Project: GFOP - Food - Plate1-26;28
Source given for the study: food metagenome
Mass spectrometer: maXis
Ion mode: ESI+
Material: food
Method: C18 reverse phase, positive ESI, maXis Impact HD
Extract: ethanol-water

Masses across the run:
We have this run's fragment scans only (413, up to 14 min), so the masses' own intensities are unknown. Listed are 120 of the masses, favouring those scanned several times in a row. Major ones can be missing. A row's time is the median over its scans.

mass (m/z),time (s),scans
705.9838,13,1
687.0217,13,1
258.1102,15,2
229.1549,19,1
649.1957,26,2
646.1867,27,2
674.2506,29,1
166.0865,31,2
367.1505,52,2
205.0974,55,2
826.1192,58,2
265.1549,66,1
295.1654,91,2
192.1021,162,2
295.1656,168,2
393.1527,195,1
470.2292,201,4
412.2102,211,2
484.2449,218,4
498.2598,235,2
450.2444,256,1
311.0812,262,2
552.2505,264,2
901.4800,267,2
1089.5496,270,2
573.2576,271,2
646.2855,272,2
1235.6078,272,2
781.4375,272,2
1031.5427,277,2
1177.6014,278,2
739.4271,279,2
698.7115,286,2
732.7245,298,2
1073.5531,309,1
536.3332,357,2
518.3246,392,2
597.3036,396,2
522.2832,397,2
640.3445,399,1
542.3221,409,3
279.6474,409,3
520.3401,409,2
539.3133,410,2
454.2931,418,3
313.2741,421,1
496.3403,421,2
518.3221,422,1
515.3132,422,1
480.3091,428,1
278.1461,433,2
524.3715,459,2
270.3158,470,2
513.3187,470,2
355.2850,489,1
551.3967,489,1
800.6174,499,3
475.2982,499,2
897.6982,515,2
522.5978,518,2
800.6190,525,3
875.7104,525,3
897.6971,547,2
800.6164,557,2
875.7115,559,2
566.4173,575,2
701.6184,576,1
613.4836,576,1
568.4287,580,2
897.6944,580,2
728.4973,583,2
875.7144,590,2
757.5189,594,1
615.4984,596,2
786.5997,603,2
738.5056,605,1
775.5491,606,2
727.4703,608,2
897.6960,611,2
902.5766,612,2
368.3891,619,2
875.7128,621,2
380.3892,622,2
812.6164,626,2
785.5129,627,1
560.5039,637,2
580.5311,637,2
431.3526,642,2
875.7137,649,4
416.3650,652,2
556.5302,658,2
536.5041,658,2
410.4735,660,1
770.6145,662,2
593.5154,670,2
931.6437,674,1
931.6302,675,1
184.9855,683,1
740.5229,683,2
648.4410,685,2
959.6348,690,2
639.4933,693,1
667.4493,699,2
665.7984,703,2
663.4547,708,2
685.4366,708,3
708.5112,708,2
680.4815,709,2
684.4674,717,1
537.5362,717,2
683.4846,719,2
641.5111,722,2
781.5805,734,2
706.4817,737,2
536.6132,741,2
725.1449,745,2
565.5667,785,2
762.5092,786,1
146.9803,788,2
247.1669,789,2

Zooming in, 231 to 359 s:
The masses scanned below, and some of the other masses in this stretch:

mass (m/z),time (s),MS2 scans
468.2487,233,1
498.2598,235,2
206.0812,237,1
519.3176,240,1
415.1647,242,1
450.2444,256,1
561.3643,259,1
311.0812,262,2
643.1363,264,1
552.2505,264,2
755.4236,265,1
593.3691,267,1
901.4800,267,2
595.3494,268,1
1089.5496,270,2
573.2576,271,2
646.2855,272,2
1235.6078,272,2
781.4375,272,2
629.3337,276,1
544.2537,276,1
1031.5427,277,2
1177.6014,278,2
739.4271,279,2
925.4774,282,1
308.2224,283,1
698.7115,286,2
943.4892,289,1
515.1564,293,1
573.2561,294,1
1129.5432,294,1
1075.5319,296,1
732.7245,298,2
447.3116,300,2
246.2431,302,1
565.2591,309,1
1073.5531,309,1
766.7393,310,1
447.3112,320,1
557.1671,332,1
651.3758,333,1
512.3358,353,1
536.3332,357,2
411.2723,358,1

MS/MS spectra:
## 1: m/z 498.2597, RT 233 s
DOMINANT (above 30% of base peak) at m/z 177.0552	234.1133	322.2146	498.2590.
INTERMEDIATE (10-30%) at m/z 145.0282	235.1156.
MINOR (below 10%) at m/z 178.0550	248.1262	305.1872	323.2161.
Neutral formula C27H35N3O6 ([M+H]+); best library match Di-feruloyl-spermidine, SMILES COc1cc(C=CC(=O)NCCCCNCCCNC(=O)C=Cc2ccc(O)c(OC)c2)ccc1O.
Peak formulas, by exact mass:
498.2590 C27H36N3O6+ (precursor)
322.2146 C19H30O4+•
234.1133 C13H16NO3+
177.0552 C10H9O3+ feruloyl acylium
145.0282 C9H5O2+

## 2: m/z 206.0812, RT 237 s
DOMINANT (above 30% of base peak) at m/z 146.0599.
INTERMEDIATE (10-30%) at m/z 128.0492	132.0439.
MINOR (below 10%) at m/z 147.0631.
[M+H]+ of C11H11NO3; best candidate, uncertain: Methyl oxindole-3-acetate, COC(=O)CC1C(=O)Nc2ccccc21. Confidence 0.70.
Peak formulas, by exact mass:
146.0599 C9H8NO+
132.0439 C8H6NO+
128.0492 C9H6N+
Possible structures for C11H11NO3 [M+H]+ (probability):
70% Methyl oxindole-3-acetate, COC(=O)CC1C(=O)Nc2ccccc21
4% 2-(4-oxo-2,3-dihydro-1H-quinolin-2-yl)acetic acid, O=C(O)CC1CC(=O)c2ccccc2N1
26% not listed

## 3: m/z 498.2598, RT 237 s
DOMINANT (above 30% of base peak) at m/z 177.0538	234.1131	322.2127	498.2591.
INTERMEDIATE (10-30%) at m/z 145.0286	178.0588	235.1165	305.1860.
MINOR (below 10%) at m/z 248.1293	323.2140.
Di-feruloyl-spermidine, C27H35N3O6, [M+H]+, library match (level 2). SMILES COc1cc(C=CC(=O)NCCCCNCCCNC(=O)C=Cc2ccc(O)c(OC)c2)ccc1O No standard was run, so an isomer is possible.
Peak formulas, by exact mass:
498.2591 C27H36N3O6+ (precursor)
322.2127 C17H28N3O3+
305.1860 C17H25N2O3+
234.1131 C13H16NO3+
177.0538 C10H9O3+ feruloyl acylium
145.0286 C9H5O2+

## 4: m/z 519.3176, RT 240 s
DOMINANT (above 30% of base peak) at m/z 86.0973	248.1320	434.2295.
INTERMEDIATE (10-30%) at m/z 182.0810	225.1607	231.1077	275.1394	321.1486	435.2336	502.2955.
Likely formula C27H42N4O6 ([M+H]+, ion C27H43N4O6+). Confidence 0.92. Class: Carboxylic acids and derivatives.
Peak formulas, by exact mass:
434.2295 C22H32N3O6+
275.1394 C15H19N2O3+
225.1607 C12H21N2O2+
182.0810 C9H12NO3+
86.0973 C5H12N+

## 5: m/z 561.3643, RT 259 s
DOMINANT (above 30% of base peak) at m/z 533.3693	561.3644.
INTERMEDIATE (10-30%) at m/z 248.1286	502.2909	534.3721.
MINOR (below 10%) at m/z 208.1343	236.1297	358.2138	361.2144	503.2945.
Precursor loses CO to 533.3693, C3H9N to 502.2909.

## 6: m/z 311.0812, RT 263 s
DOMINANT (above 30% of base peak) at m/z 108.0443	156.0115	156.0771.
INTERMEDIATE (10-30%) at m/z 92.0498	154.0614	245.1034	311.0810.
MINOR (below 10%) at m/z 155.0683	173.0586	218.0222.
Likely Sulfadimethoxine, COc1cc(NS(=O)(=O)c2ccc(N)cc2)nc(OC)n1 (C12H14N4O4S, [M+H]+). Confidence 0.79.
Peak formulas, by exact mass:
311.0810 C12H15N4O4S+ (precursor)
245.1034 C12H13N4O2+
218.0222 C6H8N3O4S+
156.0771 C6H10N3O2+
156.0115 C6H6NO2S+
154.0614 C6H8N3O2+
108.0443 C6H6NO+
92.0498 C6H6N+
Possible structures for C12H14N4O4S [M+H]+ (probability):
79% Sulfadimethoxine, COc1cc(NS(=O)(=O)c2ccc(N)cc2)nc(OC)n1
9% sulphamoprine, COc1cc(OC)nc(NS(=O)(=O)c2ccc(N)cc2)n1
5% Sulfadoxine, COc1ncnc(NS(=O)(=O)c2ccc(N)cc2)c1OC
7% not listed

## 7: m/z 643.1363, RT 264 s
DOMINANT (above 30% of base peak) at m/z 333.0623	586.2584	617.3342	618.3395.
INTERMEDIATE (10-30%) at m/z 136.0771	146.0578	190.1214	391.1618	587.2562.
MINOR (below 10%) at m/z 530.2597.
Appears at about the same time as scan 6, and the two masses fit one molecule, C12H14N4O4S, as [M+H]+ there and [2M+Na]+ here. So this ion is probably C24H28N8NaO8S2+.

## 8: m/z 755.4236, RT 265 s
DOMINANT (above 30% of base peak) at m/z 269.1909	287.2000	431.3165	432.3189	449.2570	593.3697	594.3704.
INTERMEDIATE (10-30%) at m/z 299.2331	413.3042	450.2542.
Likely formula C39H62O14 ([M+H]+, ion C39H63O14+). Confidence 0.89.
Peak formulas, by exact mass:
593.3697 C33H53O9+
431.3165 C27H43O4+
413.3042 C27H41O3+
287.2000 C19H27O2+
269.1909 C19H25O+
Possible structures for C39H62O14 [M+H]+ (probability):
47% Pamaqueside, CC1CCC2(OC1)OC1CC3C4CCC5CC(OC6OC(CO)C(OC7OC(CO)C(O)C(O)C7O)C(O)C6O)CCC5(C)C4C(=O)CC3(C)C1C2C
10% Agavoside B, CC1CCC2(OC1)OC1CC3C4CCC5CC(OC6OC(CO)C(OC7OC(CO)C(O)C(O)C7O)C(O)C6O)CCC5(C)C4CC(=O)C3(C)C1C2C
43% not listed

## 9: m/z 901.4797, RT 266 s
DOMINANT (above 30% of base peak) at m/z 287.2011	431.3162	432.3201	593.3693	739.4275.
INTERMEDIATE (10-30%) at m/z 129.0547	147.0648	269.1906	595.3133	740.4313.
Composition C45H73O18+; not identified further. Confidence 0.97.
Peak formulas, by exact mass:
739.4275 C39H63O13+
595.3133 C31H47O11+
593.3693 C33H53O9+
431.3162 C27H43O4+
287.2011 C19H27O2+
269.1906 C19H25O+
147.0648 C6H11O4+
129.0547 C6H9O3+
Possible structures (probability):
15% CC(CCC1(O)OC2CC3C4CC=C5CC(O)CC(OC6OC(CO)C(O)C(O)C6O)C5(C)C4CCC3(C)C2C1C)COC1OC(CO)C(O)C(O)C1OC1OC(C)C(O)C(O)C1O as [M+H-H2O]+
9% CC(CCC1(O)OC2CC3C4CC=C5CC(O)CC(OC6OC(CO)C(O)C(O)C6OC6OC(C)C(O)C(O)C6O)C5(C)C4CCC3(C)C2C1C)COC1OC(CO)C(O)C(O)C1O as [M+H-H2O]+
8% CC(CCC1(O)OC2CC3C4=CC=C5CC(OC6OC(CO)C(O)C(O)C6OC6OC(C)C(O)C(O)C6O)CCC5(C)C4CCC3(C)C2C1C)COC1OC(CO)C(O)C(O)C1O as [M+H]+
4% CC1CCC2(OC1)OC1CC3C4CC=C5CC(OC6OC(CO)C(O)C(OC7OC(CO)C(O)C(O)C7O)C6OC6OC(C)C(O)C(O)C6O)CC(O)C5(C)C4CCC3(C)C1C2C as [M+H]+
3% CC(CCC1(O)OC2CC3C4CC=C5CC(OC6OC(CO)C(O)C(O)C6OC6OC(C)C(O)C(O)C6O)CC(O)C5(C)C4CCC3(C)C2C1C)COC1OC(CO)C(O)C(O)C1O as [M+H-H2O]+ (in silico)
61% not listed

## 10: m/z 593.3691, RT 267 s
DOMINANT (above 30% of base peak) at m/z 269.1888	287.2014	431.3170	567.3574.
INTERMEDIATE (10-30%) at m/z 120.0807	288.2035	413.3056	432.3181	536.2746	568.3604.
Precursor loses C6H10O5 to 431.3170, C6H12O6 to 413.3056. By mass alone: 120.0807 C8H10N+. Commonly read as 120.0807 (phenylalanine immonium), though other structures fit.

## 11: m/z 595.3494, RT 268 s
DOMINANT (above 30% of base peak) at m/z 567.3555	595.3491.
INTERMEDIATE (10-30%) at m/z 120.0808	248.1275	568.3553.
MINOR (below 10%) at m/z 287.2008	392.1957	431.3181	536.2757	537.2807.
Precursor loses CO to 567.3555, C3H9N to 536.2757. By mass alone: 120.0808 C8H10N+. Commonly read as 120.0808 (phenylalanine immonium), though other structures fit.

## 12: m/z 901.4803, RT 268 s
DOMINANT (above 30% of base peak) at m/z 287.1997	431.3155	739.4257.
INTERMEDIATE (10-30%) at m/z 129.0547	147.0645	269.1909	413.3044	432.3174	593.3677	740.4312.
Composition C45H73O18+; not identified further. Confidence 0.97.
Peak formulas, by exact mass:
739.4257 C39H63O13+
593.3677 C33H53O9+
431.3155 C27H43O4+
413.3044 C27H41O3+
287.1997 C19H27O2+
269.1909 C19H25O+
147.0645 C6H11O4+
129.0547 C6H9O3+
Possible structures (probability):
15% CC(CCC1(O)OC2CC3C4CC=C5CC(O)CC(OC6OC(CO)C(O)C(O)C6O)C5(C)C4CCC3(C)C2C1C)COC1OC(CO)C(O)C(O)C1OC1OC(C)C(O)C(O)C1O as [M+H-H2O]+
9% CC(CCC1(O)OC2CC3C4CC=C5CC(O)CC(OC6OC(CO)C(O)C(O)C6OC6OC(C)C(O)C(O)C6O)C5(C)C4CCC3(C)C2C1C)COC1OC(CO)C(O)C(O)C1O as [M+H-H2O]+
8% CC(CCC1(O)OC2CC3C4=CC=C5CC(OC6OC(CO)C(O)C(O)C6OC6OC(C)C(O)C(O)C6O)CCC5(C)C4CCC3(C)C2C1C)COC1OC(CO)C(O)C(O)C1O as [M+H]+
4% CC1CCC2(OC1)OC1CC3C4CC=C5CC(OC6OC(CO)C(O)C(OC7OC(CO)C(O)C(O)C7O)C6OC6OC(C)C(O)C(O)C6O)CC(O)C5(C)C4CCC3(C)C1C2C as [M+H]+
3% CC(CCC1(O)OC2CC3C4CC=C5CC(OC6OC(CO)C(O)C(O)C6OC6OC(C)C(O)C(O)C6O)CC(O)C5(C)C4CCC3(C)C2C1C)COC1OC(CO)C(O)C(O)C1O as [M+H-H2O]+ (in silico)
61% not listed

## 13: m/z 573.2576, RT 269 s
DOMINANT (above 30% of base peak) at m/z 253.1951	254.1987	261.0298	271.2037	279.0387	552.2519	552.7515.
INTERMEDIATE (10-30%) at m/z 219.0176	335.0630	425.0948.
Unknown.

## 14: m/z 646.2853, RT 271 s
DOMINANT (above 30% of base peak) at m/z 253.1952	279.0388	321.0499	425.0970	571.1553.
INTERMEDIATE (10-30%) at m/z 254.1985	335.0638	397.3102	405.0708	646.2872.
Unknown.

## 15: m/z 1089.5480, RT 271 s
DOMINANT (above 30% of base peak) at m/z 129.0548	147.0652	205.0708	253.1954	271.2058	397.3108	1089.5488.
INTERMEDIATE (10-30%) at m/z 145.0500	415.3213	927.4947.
Tentatively CC(=O)OCC1OC(OC2C(O)C(CO)OC(OC3CCC4(C)C(=CCC5C4CCC4(C)C5CC5OC(O)(CCC(C)COC6OC(C)C(O)C(O)C6O)C(C)C54)C3)C2O)C(O)C(OC2OC(CO)C(O)C(O)C2O)C1O or a related isomer (C53H86O24, [M+H-H2O]+). Confidence 0.51. Class: Steroids and steroid derivatives.
Peak formulas, by exact mass:
1089.5488 C53H85O23+ (precursor)
927.4947 C47H75O18+
415.3213 C27H43O3+
397.3108 C27H41O2+
271.2058 C19H27O+
253.1954 C19H25+
205.0708 C8H13O6+
147.0652 C6H11O4+
145.0500 C6H9O4+
129.0548 C6H9O3+

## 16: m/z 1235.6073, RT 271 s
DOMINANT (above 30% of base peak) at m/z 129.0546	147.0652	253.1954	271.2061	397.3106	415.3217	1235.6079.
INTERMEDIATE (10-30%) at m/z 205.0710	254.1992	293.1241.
Composition C59H95O27+; not identified further. Confidence 0.97.
Peak formulas, by exact mass:
1235.6079 C59H95O27+ (precursor)
415.3217 C27H43O3+
397.3106 C27H41O2+
293.1241 C12H21O8+
271.2061 C19H27O+
253.1954 C19H25+
205.0710 C8H13O6+
147.0652 C6H11O4+
129.0546 C6H9O3+

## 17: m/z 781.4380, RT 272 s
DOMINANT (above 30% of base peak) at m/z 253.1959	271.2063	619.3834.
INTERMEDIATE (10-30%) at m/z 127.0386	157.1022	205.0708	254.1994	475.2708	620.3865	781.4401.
Likely formula C41H64O14 ([M+H]+, ion C41H65O14+). Confidence 0.76.
Peak formulas, by exact mass:
781.4401 C41H65O14+ (precursor)
619.3834 C35H55O9+
271.2063 C19H27O+
253.1959 C19H25+
205.0708 C8H13O6+
157.1022 C12H13+
127.0386 C6H7O3+

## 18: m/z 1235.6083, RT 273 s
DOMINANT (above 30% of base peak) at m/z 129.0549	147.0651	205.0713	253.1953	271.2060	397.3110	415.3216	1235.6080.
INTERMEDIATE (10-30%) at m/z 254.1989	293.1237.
Composition C59H95O27+; not identified further. Confidence 0.97. Class: Steroids and steroid derivatives.
Peak formulas, by exact mass:
1235.6080 C59H95O27+ (precursor)
415.3216 C27H43O3+
397.3110 C27H41O2+
293.1237 C12H21O8+
271.2060 C19H27O+
253.1953 C19H25+
205.0713 C8H13O6+
147.0651 C6H11O4+
129.0549 C6H9O3+

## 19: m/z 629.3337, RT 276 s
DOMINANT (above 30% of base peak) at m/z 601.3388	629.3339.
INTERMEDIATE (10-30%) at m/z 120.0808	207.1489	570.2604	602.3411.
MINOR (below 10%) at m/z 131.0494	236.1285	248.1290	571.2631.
Best ion formula, uncertain: C36H45N4O6+. Confidence 0.51.
Peak formulas, by exact mass:
629.3339 C36H45N4O6+ (precursor)
601.3388 C35H45N4O5+
570.2604 C33H36N3O6+
248.1290 C14H18NO3+
236.1285 C13H18NO3+
207.1489 C12H19N2O+
131.0494 C9H7O+
120.0808 C8H10N+

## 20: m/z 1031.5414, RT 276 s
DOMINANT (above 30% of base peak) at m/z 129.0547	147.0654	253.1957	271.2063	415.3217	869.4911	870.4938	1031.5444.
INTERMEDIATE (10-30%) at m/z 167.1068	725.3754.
Composition C51H83O21+; not identified further. Confidence 1.00.
Peak formulas, by exact mass:
1031.5444 C51H83O21+ (precursor)
869.4911 C45H73O16+
725.3754 C37H57O14+
415.3217 C27H43O3+
271.2063 C19H27O+
253.1957 C19H25+
167.1068 C10H15O2+
147.0654 C6H11O4+
129.0547 C6H9O3+

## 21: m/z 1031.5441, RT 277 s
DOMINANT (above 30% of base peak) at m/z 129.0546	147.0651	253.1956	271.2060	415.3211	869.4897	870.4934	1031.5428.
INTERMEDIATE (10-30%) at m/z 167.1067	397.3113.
Composition C51H83O21+; not identified further. Confidence 1.00.
Peak formulas, by exact mass:
1031.5428 C51H83O21+ (precursor)
869.4897 C45H73O16+
415.3211 C27H43O3+
397.3113 C27H41O2+
271.2060 C19H27O+
253.1956 C19H25+
167.1067 C10H15O2+
147.0651 C6H11O4+
129.0546 C6H9O3+
Possible structures (probability):
29% Protodioscin, CC(CCC1(O)OC2CC3C4CC=C5CC(OC6OC(CO)C(OC7OC(C)C(O)C(O)C7O)C(O)C6OC6OC(C)C(O)C(O)C6O)CCC5(C)C4CCC3(C)C2C1C)COC1OC(CO)C(O)C(O)C1O as [M+H-H2O]+
6% Pseudoprotodioscin, CC1=C(CCC(C)COC2OC(CO)C(O)C(O)C2O)OC2CC3C4CC=C5CC(OC6OC(CO)C(OC7OC(C)C(O)C(O)C7O)C(O)C6OC6OC(C)C(O)C(O)C6O)CCC5(C)C4CCC3(C)C12 as [M+H]+
4% CC(CCC1(O)OC2CC3C4CC=C5CC(OC6OC(CO)C(O)C(OC7OC(C)C(O)C(O)C7O)C6OC6OC(C)C(O)C(O)C6O)CCC5(C)C4CCC3(C)C2C1C)COC1OC(CO)C(O)C(O)C1O as [M+H-H2O]+
61% not listed

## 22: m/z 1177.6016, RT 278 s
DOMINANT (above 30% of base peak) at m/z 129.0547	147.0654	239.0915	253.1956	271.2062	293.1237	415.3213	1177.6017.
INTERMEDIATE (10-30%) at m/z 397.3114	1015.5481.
Composition C57H93O25+; not identified further. Confidence 0.99. Class: Steroids and steroid derivatives.
Peak formulas, by exact mass:
1177.6017 C57H93O25+ (precursor)
1015.5481 C51H83O20+
415.3213 C27H43O3+
397.3114 C27H41O2+
293.1237 C12H21O8+
271.2062 C19H27O+
253.1956 C19H25+
239.0915 C12H15O5+
147.0654 C6H11O4+
129.0547 C6H9O3+

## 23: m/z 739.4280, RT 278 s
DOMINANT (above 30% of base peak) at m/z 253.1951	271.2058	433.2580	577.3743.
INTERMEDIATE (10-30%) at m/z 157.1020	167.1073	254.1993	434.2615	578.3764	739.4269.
Tentatively CC(CCC1(O)OC2CC3C4CC=C5CC(OC6OC(CO)C(O)C(O)C6O)CCC5(C)C4CCC3(C)C2C1C)COC1OC(CO)C(O)C(O)C1O or a related isomer (C39H64O14, [M+H-H2O]+). Confidence 0.51.
Peak formulas, by exact mass:
739.4269 C39H63O13+ (precursor)
577.3743 C33H53O8+
433.2580 C25H37O6+
271.2058 C19H27O+
253.1951 C19H25+
167.1073 C10H15O2+
157.1020 C12H13+
Possible structures (probability):
13% CC(CCC1(O)OC2CC3C4CC=C5CC(OC6OC(CO)C(O)C(O)C6O)CCC5(C)C4CCC3(C)C2C1C)COC1OC(CO)C(O)C(O)C1O as [M+H-H2O]+
13% Funkioside C, CC1CCC2(OC1)OC1CC3C4CC=C5CC(OC6OC(CO)C(OC7OC(CO)C(O)C(O)C7O)C(O)C6O)CCC5(C)C4CCC3(C)C1C2C as [M+H]+
7% Melongoside F, CC1CCC2(OC1)OC1CC3C4CC=C5CC(OC6OC(CO)C(O)C(O)C6OC6OC(CO)C(O)C(O)C6O)CCC5(C)C4CCC3(C)C1C2C as [M+H]+
4% CC1CCC2(OC1)OC1CC3C4CC=C5CC(OC6OC(CO)C(O)C(OC7OC(CO)C(O)C(O)C7O)C6O)CCC5(C)C4CCC3(C)C1C2C as [M+H]+
63% not listed

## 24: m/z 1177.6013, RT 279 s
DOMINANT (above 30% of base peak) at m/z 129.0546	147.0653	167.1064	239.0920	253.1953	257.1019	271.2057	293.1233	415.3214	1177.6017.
Composition C57H93O25+; not identified further. Confidence 0.99.
Peak formulas, by exact mass:
1177.6017 C57H93O25+ (precursor)
415.3214 C27H43O3+
293.1233 C12H21O8+
271.2057 C19H27O+
257.1019 C12H17O6+
253.1953 C19H25+
239.0920 C12H15O5+
167.1064 C10H15O2+
147.0653 C6H11O4+
129.0546 C6H9O3+

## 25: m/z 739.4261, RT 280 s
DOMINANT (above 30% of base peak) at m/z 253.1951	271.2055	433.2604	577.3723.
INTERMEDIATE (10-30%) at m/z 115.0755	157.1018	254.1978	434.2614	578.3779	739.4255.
Tentatively CC(CCC1(O)OC2CC3C4CC=C5CC(OC6OC(CO)C(O)C(O)C6O)CCC5(C)C4CCC3(C)C2C1C)COC1OC(CO)C(O)C(O)C1O or a related isomer (C39H64O14, [M+H-H2O]+). Confidence 0.51.
Peak formulas, by exact mass:
739.4255 C39H63O13+ (precursor)
577.3723 C33H53O8+
271.2055 C19H27O+
253.1951 C19H25+
157.1018 C12H13+
115.0755 C6H11O2+
Possible structures (probability):
13% CC(CCC1(O)OC2CC3C4CC=C5CC(OC6OC(CO)C(O)C(O)C6O)CCC5(C)C4CCC3(C)C2C1C)COC1OC(CO)C(O)C(O)C1O as [M+H-H2O]+
13% Funkioside C, CC1CCC2(OC1)OC1CC3C4CC=C5CC(OC6OC(CO)C(OC7OC(CO)C(O)C(O)C7O)C(O)C6O)CCC5(C)C4CCC3(C)C1C2C as [M+H]+
7% Melongoside F, CC1CCC2(OC1)OC1CC3C4CC=C5CC(OC6OC(CO)C(O)C(O)C6OC6OC(CO)C(O)C(O)C6O)CCC5(C)C4CCC3(C)C1C2C as [M+H]+
4% CC1CCC2(OC1)OC1CC3C4CC=C5CC(OC6OC(CO)C(O)C(OC7OC(CO)C(O)C(O)C7O)C6O)CCC5(C)C4CCC3(C)C1C2C as [M+H]+
63% not listed

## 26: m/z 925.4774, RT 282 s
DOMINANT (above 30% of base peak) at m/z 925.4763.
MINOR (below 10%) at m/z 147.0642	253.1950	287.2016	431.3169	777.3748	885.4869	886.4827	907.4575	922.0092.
Best ion formula, uncertain: C45H74NaO18+.

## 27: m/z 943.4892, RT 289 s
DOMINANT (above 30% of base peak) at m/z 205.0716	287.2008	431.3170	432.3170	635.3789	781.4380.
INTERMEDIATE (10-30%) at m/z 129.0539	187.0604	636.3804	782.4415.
Best ion formula, uncertain: C47H75O19+. Confidence 0.56.
Peak formulas, by exact mass:
781.4380 C41H65O14+
635.3789 C35H55O10+
431.3170 C27H43O4+
287.2008 C19H27O2+
205.0716 C8H13O6+
187.0604 C8H11O5+
129.0539 C6H9O3+
Possible structures for C47H76O20 [M+H-H2O]+ (probability):
11% CC(=O)OCC1OC(OC2CC(O)CC3=CCC4C5CC6OC(O)(CCC(C)COC7OC(CO)C(O)C(O)C7O)C(C)C6C5(C)CCC4C32C)C(OC2OC(C)C(O)C(O)C2O)C(O)C1O
89% not listed

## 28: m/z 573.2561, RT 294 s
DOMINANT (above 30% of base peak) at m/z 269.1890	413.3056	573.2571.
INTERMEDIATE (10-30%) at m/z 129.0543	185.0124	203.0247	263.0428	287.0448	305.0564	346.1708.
By mass alone: 129.0543 C6H9O3+.

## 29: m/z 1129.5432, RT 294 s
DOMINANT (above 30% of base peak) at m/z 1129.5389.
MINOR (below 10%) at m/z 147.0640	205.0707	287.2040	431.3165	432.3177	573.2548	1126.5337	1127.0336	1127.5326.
Best ion formula, uncertain: C53H86NaO24+. This ion alone may not settle the call.

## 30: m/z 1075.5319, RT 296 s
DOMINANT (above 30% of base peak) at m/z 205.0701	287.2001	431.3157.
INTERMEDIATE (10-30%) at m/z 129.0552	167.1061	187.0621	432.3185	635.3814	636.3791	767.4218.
Composition C52H83O23+; not identified further. Confidence 0.90.
Peak formulas, by exact mass:
767.4218 C40H63O14+
431.3157 C27H43O4+
287.2001 C19H27O2+
205.0701 C8H13O6+
167.1061 C10H15O2+
129.0552 C6H9O3+

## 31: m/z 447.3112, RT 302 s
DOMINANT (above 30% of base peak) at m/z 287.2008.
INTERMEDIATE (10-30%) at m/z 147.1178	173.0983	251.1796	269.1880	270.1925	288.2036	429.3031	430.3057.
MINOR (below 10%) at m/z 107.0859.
Best ion formula, uncertain: C27H43O5+. The call may need more than this one scan.

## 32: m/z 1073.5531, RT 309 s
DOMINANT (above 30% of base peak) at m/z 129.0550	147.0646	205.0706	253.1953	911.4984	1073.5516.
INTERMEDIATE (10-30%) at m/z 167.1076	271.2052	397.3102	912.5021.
Tentatively CC(=O)OC1C(OC2C(OC3CCC4(C)C(=CCC5C4CCC4(C)C5CC5OC(O)(CCC(C)COC6OC(CO)C(O)C(O)C6O)C(C)C54)C3)OC(CO)C(OC3OC(C)C(O)C(O)C3O)C2O)OC(C)C(O)C1O or a related isomer (C53H86O23, [M+H-H2O]+). Confidence 0.52.
Peak formulas, by exact mass:
1073.5516 C53H85O22+ (precursor)
911.4984 C47H75O17+
397.3102 C27H41O2+
271.2052 C19H27O+
253.1953 C19H25+
205.0706 C8H13O6+
167.1076 C10H15O2+
147.0646 C6H11O4+
129.0550 C6H9O3+

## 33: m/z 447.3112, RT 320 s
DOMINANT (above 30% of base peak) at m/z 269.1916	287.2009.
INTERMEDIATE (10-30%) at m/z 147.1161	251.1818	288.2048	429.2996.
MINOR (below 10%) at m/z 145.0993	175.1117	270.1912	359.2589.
Likely formula C27H42O5 ([M+H]+, ion C27H43O5+). Confidence 0.82.
Peak formulas, by exact mass:
429.2996 C27H41O4+
359.2589 C23H35O3+
287.2009 C19H27O2+
175.1117 C12H15O+
147.1161 C11H15+
Possible structures for C27H42O5 [M+H]+ (probability):
15% CC1COC2(CC1O)OC1CC3C4CC(=O)C5CC(O)CCC5(C)C4CCC3(C)C1C2C (in silico)
4% Cepagenin, CC1COC2(CC1O)OC1CC3C4CC=C5CC(O)CC(O)C5(C)C4CCC3(C)C1C2C
3% CC1C2C(CC3C4CC=C5CC(O)CC(O)C5(C)C4CCC32C)OC12CCC(C)(CO)O2
3% Karatavegenin C, CC1COC2(CC1O)OC1CC3C4CC=C5CC(O)C(O)CC5(C)C4CCC3(C)C1C2C
75% not listed

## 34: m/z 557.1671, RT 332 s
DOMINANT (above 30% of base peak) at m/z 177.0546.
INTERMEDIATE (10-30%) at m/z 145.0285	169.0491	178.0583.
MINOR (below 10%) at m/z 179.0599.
Composition C28H29O12+; not identified further. Confidence 0.91.
Peak formulas, by exact mass:
177.0546 C10H9O3+
169.0491 C8H9O4+
145.0285 C9H5O2+

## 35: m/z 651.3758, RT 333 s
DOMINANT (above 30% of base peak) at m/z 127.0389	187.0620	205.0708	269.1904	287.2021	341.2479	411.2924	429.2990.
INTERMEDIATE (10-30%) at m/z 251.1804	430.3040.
Best ion formula, uncertain: C35H55O11+. Confidence 0.60.
Peak formulas, by exact mass:
429.2990 C27H41O4+
341.2479 C23H33O2+
269.1904 C19H25O+
251.1804 C19H23+
205.0708 C8H13O6+
127.0389 C6H7O3+

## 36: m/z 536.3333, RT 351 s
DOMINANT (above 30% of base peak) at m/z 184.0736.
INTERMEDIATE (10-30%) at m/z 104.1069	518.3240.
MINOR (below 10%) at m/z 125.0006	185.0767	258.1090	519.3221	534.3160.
Likely formula C26H50NO8P ([M+H]+, ion C26H51NO8P+). Confidence 0.79.
Peak formulas, by exact mass:
518.3240 C26H49NO7P+
184.0736 C5H15NO4P+
125.0006 C2H6O4P+
104.1069 C5H14NO+

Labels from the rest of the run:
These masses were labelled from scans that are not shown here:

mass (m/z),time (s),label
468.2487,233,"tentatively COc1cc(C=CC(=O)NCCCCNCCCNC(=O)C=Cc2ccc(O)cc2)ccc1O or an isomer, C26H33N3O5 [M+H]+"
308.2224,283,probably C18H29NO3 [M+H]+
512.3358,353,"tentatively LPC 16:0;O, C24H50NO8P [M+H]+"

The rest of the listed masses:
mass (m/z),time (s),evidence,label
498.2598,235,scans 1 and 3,"putatively Di-feruloyl-spermidine, C27H35N3O6 [M+H]+"
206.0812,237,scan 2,"tentatively Methyl oxindole-3-acetate, C11H11NO3 [M+H]+"
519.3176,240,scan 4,probably C27H42N4O6 [M+H]+
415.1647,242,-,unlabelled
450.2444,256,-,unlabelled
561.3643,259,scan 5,unlabelled
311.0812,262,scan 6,"likely Sulfadimethoxine, C12H14N4O4S [M+H]+, often an added standard"
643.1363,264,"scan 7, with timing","probably [2M+Na]+ of the molecule that gives 311.0812 (likely Sulfadimethoxine), often an added standard"
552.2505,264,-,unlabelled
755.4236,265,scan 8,probably C39H62O14 [M+H]+
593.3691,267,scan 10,unlabelled
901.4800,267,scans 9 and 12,C45H73O18+
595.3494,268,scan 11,unlabelled
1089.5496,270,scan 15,"tentatively CC(=O)OCC1OC(OC2C(O)C(CO)OC(OC3CCC4(C)C(=CCC5C4CCC4(C)C5CC5OC(O)(CCC(C)COC6OC(C)C(O)C(O)C6O)C(C)C54)C3)C2O)C(O)C(OC2OC(CO)C(O)C(O)C2O)C1O or an isomer, C53H86O24 [M+H-H2O]+"
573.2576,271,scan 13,unlabelled
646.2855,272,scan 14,unlabelled
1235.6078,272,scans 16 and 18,C59H95O27+
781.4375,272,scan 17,probably C41H64O14 [M+H]+
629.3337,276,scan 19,tentatively C36H45N4O6+
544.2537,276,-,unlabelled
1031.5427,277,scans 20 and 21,C51H83O21+
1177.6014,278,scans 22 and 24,C57H93O25+
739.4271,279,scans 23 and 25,"tentatively CC(CCC1(O)OC2CC3C4CC=C5CC(OC6OC(CO)C(O)C(O)C6O)CCC5(C)C4CCC3(C)C2C1C)COC1OC(CO)C(O)C(O)C1O or an isomer, C39H64O14 [M+H-H2O]+"
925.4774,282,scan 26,tentatively C45H74NaO18+
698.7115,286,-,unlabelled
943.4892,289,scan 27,tentatively C47H75O19+
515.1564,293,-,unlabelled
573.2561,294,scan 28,unlabelled
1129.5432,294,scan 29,tentatively C53H86NaO24+
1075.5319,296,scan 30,C52H83O23+
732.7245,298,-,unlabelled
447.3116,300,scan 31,tentatively C27H43O5+
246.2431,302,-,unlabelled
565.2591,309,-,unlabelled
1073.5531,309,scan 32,"tentatively CC(=O)OC1C(OC2C(OC3CCC4(C)C(=CCC5C4CCC4(C)C5CC5OC(O)(CCC(C)COC6OC(CO)C(O)C(O)C6O)C(C)C54)C3)OC(CO)C(OC3OC(C)C(O)C(O)C3O)C2O)OC(C)C(O)C1O or an isomer, C53H86O23 [M+H-H2O]+"
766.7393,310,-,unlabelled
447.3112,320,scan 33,probably C27H42O5 [M+H]+
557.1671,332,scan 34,C28H29O12+
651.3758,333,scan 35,tentatively C35H55O11+
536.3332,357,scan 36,probably C26H50NO8P [M+H]+
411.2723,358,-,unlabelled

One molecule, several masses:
- At 262 s, 2 masses probably come from one molecule, likely Sulfadimethoxine (C12H14N4O4S), often an added standard: 311.0812 [M+H]+ and 643.1363 [2M+Na]+.